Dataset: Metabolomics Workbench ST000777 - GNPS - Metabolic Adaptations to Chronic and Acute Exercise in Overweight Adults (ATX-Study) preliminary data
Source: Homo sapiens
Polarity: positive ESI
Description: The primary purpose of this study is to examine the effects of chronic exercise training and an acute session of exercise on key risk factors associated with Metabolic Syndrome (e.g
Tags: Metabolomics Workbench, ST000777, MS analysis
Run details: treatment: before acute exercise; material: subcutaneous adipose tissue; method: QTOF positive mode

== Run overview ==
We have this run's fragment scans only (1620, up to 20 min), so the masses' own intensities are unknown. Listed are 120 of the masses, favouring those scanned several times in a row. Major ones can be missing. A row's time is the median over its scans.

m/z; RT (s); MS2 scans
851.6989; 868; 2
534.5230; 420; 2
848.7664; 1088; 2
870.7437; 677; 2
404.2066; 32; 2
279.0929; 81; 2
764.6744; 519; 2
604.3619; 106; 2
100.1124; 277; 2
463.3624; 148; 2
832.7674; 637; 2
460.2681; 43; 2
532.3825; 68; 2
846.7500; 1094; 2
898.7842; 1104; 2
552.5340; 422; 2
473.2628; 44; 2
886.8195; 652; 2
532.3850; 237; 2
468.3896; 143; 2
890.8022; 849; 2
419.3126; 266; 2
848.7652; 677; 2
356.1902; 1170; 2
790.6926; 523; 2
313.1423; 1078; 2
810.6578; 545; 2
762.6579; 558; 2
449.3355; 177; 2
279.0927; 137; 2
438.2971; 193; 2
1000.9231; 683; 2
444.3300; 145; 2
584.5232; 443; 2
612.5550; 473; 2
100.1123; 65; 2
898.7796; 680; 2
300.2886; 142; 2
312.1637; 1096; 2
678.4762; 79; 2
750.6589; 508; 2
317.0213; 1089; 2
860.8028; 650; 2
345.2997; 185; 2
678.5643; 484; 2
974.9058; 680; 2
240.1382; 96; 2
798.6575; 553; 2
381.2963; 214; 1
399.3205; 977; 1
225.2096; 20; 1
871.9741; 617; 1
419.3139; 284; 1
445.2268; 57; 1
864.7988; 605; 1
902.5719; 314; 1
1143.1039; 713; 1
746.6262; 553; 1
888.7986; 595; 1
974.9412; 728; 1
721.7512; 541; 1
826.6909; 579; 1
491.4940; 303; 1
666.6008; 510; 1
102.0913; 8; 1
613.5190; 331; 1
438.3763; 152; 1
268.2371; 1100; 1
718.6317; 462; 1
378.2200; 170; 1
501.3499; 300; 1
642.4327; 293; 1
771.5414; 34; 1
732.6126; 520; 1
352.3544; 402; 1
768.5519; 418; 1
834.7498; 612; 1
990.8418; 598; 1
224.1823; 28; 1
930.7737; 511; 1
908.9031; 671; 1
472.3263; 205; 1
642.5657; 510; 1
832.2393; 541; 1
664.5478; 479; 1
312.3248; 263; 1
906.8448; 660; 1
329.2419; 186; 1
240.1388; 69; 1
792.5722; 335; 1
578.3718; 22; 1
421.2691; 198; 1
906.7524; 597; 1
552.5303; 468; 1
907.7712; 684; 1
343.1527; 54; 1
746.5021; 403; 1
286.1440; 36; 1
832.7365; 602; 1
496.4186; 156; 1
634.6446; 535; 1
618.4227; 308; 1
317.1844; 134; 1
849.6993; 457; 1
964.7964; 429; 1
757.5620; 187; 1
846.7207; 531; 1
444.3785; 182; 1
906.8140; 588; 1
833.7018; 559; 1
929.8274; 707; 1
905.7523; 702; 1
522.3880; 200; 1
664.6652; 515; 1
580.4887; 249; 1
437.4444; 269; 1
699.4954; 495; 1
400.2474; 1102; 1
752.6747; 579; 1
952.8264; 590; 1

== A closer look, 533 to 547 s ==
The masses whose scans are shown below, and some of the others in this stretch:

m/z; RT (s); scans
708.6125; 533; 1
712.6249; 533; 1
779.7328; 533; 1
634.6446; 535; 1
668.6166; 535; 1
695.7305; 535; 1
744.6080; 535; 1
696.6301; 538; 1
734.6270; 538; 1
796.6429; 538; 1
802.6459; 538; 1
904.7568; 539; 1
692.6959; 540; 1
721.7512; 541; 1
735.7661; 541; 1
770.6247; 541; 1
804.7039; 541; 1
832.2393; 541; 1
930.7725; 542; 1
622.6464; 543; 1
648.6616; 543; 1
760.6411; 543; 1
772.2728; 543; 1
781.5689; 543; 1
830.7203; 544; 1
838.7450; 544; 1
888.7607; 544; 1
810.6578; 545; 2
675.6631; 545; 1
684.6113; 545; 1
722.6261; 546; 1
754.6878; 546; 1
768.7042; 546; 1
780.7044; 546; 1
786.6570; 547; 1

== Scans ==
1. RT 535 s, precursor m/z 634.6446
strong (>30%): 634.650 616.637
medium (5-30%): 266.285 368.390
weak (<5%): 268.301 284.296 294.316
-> Ion formula C42H84NO2+; adduct and structure open. Estimated probability 1.00.
Peak assignments: 266.285 = C18H36N+; 268.301 = C18H38N+; 284.296 = C18H38NO+; 294.316 = C20H40N+; 368.390 = C24H50NO+; 616.637 = C42H82NO+; 634.650 = C42H84NO2+ (precursor)

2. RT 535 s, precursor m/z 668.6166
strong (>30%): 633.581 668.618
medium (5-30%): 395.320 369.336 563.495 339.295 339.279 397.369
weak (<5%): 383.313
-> C41H82NO5+; most likely C41H78O5 as [M+NH4]+. No structure assigned. Estimated probability 0.96. Likely class: Glycerolipids.
Peak assignments: 369.336 = C23H45O3+; 397.369 = C25H49O3+; 633.581 = C41H77O4+; 668.618 = C41H82NO5+ (precursor)

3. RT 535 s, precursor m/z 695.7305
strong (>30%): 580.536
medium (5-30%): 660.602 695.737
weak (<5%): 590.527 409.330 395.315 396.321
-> Reads as inorganic or metal-containing ion. Estimated probability 0.80.

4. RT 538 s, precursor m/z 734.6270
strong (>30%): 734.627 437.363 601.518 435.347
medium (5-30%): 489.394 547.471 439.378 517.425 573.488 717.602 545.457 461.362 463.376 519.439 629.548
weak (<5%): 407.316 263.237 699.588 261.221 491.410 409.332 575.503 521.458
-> triacylglycerol; TG 42:3; C45H80O6; [M+NH4]+.
Peak assignments: 261.221 = C18H29O+; 263.237 = C18H31O+; 407.316 = C25H43O4+; 409.332 = C25H45O4+; 435.347 = C27H47O4+; 437.363 = C27H49O4+; 439.378 = C27H51O4+; 461.362 = C29H49O4+; 463.376 = C29H51O4+; 489.394 = C31H53O4+; 491.410 = C31H55O4+; 517.425 = C33H57O4+; 519.439 = C33H59O4+; 545.457 = C35H61O4+; 547.471 = C35H63O4+; 573.488 = C37H65O4+; 601.518 = C39H69O4+; 629.548 = C41H73O4+; 699.588 = C45H79O5+; 717.602 = C45H81O6+; 734.627 = C45H84NO6+ (precursor)

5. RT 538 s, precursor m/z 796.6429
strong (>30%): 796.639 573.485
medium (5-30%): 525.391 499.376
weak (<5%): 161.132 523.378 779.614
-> Tentative composition C50H86NO6+.
Peak assignments: 161.132 = C12H17+; 499.376 = C32H51O4+; 523.378 = C34H51O4+; 525.391 = C34H53O4+; 573.485 = C37H65O4+; 796.639 = C50H86NO6+ (precursor)

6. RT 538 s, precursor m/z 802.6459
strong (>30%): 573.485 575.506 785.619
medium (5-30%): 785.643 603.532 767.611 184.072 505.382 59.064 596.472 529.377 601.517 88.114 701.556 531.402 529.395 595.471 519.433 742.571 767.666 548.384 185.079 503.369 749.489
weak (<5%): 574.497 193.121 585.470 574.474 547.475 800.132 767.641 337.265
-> Neutral losses: NH3 to 785.619, H2O + NH3 to 767.611. No formula scored well. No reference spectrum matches.

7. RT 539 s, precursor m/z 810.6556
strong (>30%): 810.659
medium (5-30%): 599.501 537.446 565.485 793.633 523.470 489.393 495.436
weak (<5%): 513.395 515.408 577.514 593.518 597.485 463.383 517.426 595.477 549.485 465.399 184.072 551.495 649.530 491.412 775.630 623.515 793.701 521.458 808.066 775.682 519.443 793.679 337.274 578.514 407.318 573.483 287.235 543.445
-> Ion formula C51H88NO6+; adduct and structure open. Estimated probability 0.97. Likely class: Glycerolipids.
Peak assignments: 337.274 = C21H37O3+; 463.383 = C32H49NO+•; 465.399 = C32H51NO+•; 489.393 = C31H53O4+; 491.412 = C31H55O4+; 513.395 = C33H53O4+; 515.408 = C33H55O4+; 517.426 = C33H57O4+; 521.458 = C33H61O4+; 523.470 = C33H63O4+; 549.485 = C35H65O4+; 578.514 = C36H68NO4+; 597.485 = C39H65O4+; 599.501 = C39H67O4+; 649.530 = C39H71NO6+•; 793.633 = C51H85O6+; 810.659 = C51H88NO6+ (precursor)

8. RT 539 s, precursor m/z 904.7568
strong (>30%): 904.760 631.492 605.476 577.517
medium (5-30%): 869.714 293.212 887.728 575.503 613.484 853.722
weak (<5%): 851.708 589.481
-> Ion formula C55H102NO8+; adduct and structure open. Estimated probability 0.99.
Peak assignments: 293.212 = C18H29O3+; 575.503 = C37H67O4+; 577.517 = C37H69O4+; 605.476 = C37H65O6+; 631.492 = C39H67O6+; 851.708 = C55H95O6+; 887.728 = C55H99O8+; 904.760 = C55H102NO8+ (precursor)

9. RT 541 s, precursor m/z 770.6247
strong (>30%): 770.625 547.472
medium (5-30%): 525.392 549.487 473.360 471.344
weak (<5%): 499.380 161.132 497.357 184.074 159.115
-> Tentative composition C48H84NO6+.
Peak assignments: 161.132 = C12H17+; 471.344 = C30H47O4+; 473.360 = C30H49O4+; 499.380 = C32H51O4+; 525.392 = C34H53O4+; 547.472 = C35H63O4+; 549.487 = C35H65O4+; 770.625 = C48H84NO6+ (precursor)

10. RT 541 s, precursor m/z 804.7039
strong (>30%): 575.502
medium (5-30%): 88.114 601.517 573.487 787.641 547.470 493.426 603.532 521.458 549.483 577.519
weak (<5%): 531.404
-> Tentative composition C50H94NO6+.
Peak assignments: 493.426 = C31H57O4+; 521.458 = C33H61O4+; 547.470 = C35H63O4+; 573.487 = C37H65O4+; 575.502 = C37H67O4+; 577.519 = C37H69O4+; 601.517 = C39H69O4+; 603.532 = C39H71O4+

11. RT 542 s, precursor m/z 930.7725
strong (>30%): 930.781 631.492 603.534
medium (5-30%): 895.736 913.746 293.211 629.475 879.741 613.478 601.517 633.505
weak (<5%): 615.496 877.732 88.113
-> Tentative composition C57H104NO8+.
Peak assignments: 293.211 = C18H29O3+; 601.517 = C39H69O4+; 603.534 = C39H71O4+; 615.496 = C39H67O5+; 629.475 = C39H65O6+; 631.492 = C39H67O6+; 633.505 = C39H69O6+; 877.732 = C57H97O6+; 895.736 = C57H99O7+; 913.746 = C57H101O8+; 930.781 = C57H104NO8+ (precursor)

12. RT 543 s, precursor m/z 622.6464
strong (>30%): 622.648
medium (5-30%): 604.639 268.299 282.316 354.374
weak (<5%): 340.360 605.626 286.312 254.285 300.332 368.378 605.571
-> C41H84NO2+; most likely C41H83NO2 as [M+H]+. No structure assigned. Estimated probability 0.98.
Peak assignments: 254.285 = C17H36N+; 268.299 = C18H38N+; 282.316 = C19H40N+; 286.312 = C18H40NO+; 354.374 = C23H48NO+; 604.639 = C41H82NO+; 605.626 = C41H81O2+; 622.648 = C41H84NO2+ (precursor)
Structure candidates for C41H83NO2 [M+H]+, most likely first: CCCCCCCCCCCCCCCCCCCCCCC(=O)NC(C)C(O)CCCCCCCCCCCCCCC (in silico): 0.11; something else: 0.89

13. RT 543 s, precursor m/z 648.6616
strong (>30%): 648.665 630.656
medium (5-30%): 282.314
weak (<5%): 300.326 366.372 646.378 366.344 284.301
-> Tentative composition C43H86NO2+. This scan alone may not settle the call. Estimated probability 0.82.
Peak assignments: 282.314 = C19H40N+; 300.326 = C19H42NO+; 366.372 = C24H48NO+; 630.656 = C43H84NO+; 648.665 = C43H86NO2+ (precursor)

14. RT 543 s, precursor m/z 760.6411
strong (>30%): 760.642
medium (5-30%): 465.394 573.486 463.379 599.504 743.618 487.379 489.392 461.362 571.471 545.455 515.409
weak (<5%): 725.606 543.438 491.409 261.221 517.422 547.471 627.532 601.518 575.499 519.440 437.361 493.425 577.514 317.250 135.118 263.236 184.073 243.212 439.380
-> [M+NH4]+ of TG 44:4, C47H82O6 (rule-based lipid annotation).
Peak assignments: 261.221 = C18H29O+; 437.361 = C27H49O4+; 461.362 = C29H49O4+; 463.379 = C29H51O4+; 465.394 = C29H53O4+; 487.379 = C31H51O4+; 489.392 = C31H53O4+; 491.409 = C31H55O4+; 493.425 = C31H57O4+; 515.409 = C33H55O4+; 517.422 = C33H57O4+; 519.440 = C33H59O4+; 543.438 = C35H59O4+; 545.455 = C35H61O4+; 547.471 = C35H63O4+; 571.471 = C37H63O4+; 573.486 = C37H65O4+; 599.504 = C39H67O4+; 601.518 = C39H69O4+; 627.532 = C41H71O4+; 725.606 = C47H81O5+; 743.618 = C47H83O6+; 760.642 = C47H86NO6+ (precursor)

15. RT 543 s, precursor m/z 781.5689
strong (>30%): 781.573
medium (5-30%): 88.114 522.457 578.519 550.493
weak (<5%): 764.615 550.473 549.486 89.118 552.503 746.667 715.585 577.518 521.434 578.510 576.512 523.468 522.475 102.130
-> Elutes with scan 14, and the two masses fit one molecule, C47H82O6, as [M+NH4]+ there and [M+K]+ here. That would make the ion C47H82KO6+.

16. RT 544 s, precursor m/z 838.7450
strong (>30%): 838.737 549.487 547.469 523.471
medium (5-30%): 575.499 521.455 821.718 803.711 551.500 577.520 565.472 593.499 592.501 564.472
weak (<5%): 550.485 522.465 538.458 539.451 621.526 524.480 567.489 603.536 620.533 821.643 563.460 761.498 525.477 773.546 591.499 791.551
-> Neutral losses: NH3 to 821.718, H2O + NH3 to 803.711. No formula scored well. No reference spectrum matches.

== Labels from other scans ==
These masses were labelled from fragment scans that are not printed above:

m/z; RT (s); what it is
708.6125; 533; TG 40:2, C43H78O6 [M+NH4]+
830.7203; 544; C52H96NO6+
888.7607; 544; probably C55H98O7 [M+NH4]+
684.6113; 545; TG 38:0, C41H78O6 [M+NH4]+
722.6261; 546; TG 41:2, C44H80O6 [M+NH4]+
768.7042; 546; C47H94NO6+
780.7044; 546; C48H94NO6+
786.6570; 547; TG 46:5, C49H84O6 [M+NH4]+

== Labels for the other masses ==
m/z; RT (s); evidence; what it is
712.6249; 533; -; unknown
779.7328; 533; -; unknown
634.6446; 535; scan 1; C42H84NO2+
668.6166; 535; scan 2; probably C41H78O5 [M+NH4]+
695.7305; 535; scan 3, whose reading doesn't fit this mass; unknown
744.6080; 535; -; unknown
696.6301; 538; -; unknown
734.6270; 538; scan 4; TG 42:3, C45H80O6 [M+NH4]+
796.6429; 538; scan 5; tentatively C50H86NO6+
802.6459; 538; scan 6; unknown
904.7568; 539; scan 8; C55H102NO8+
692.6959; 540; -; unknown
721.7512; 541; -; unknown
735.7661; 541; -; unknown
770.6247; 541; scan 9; tentatively C48H84NO6+
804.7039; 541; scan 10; tentatively C50H94NO6+
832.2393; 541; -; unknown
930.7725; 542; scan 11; tentatively C57H104NO8+
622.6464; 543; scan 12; probably C41H83NO2 [M+H]+
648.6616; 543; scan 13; tentatively C43H86NO2+
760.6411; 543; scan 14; TG 44:4, C47H82O6 [M+NH4]+
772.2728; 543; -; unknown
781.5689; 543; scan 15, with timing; probably [M+K]+ of the molecule that gives 760.6411 (TG 44:4)
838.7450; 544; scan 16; unknown
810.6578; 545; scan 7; C51H88NO6+
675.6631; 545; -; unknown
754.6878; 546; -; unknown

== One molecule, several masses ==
- At 543 s, 2 masses probably come from one molecule, TG 44:4 (C47H82O6): 760.6411 [M+NH4]+ and 781.5689 [M+K]+.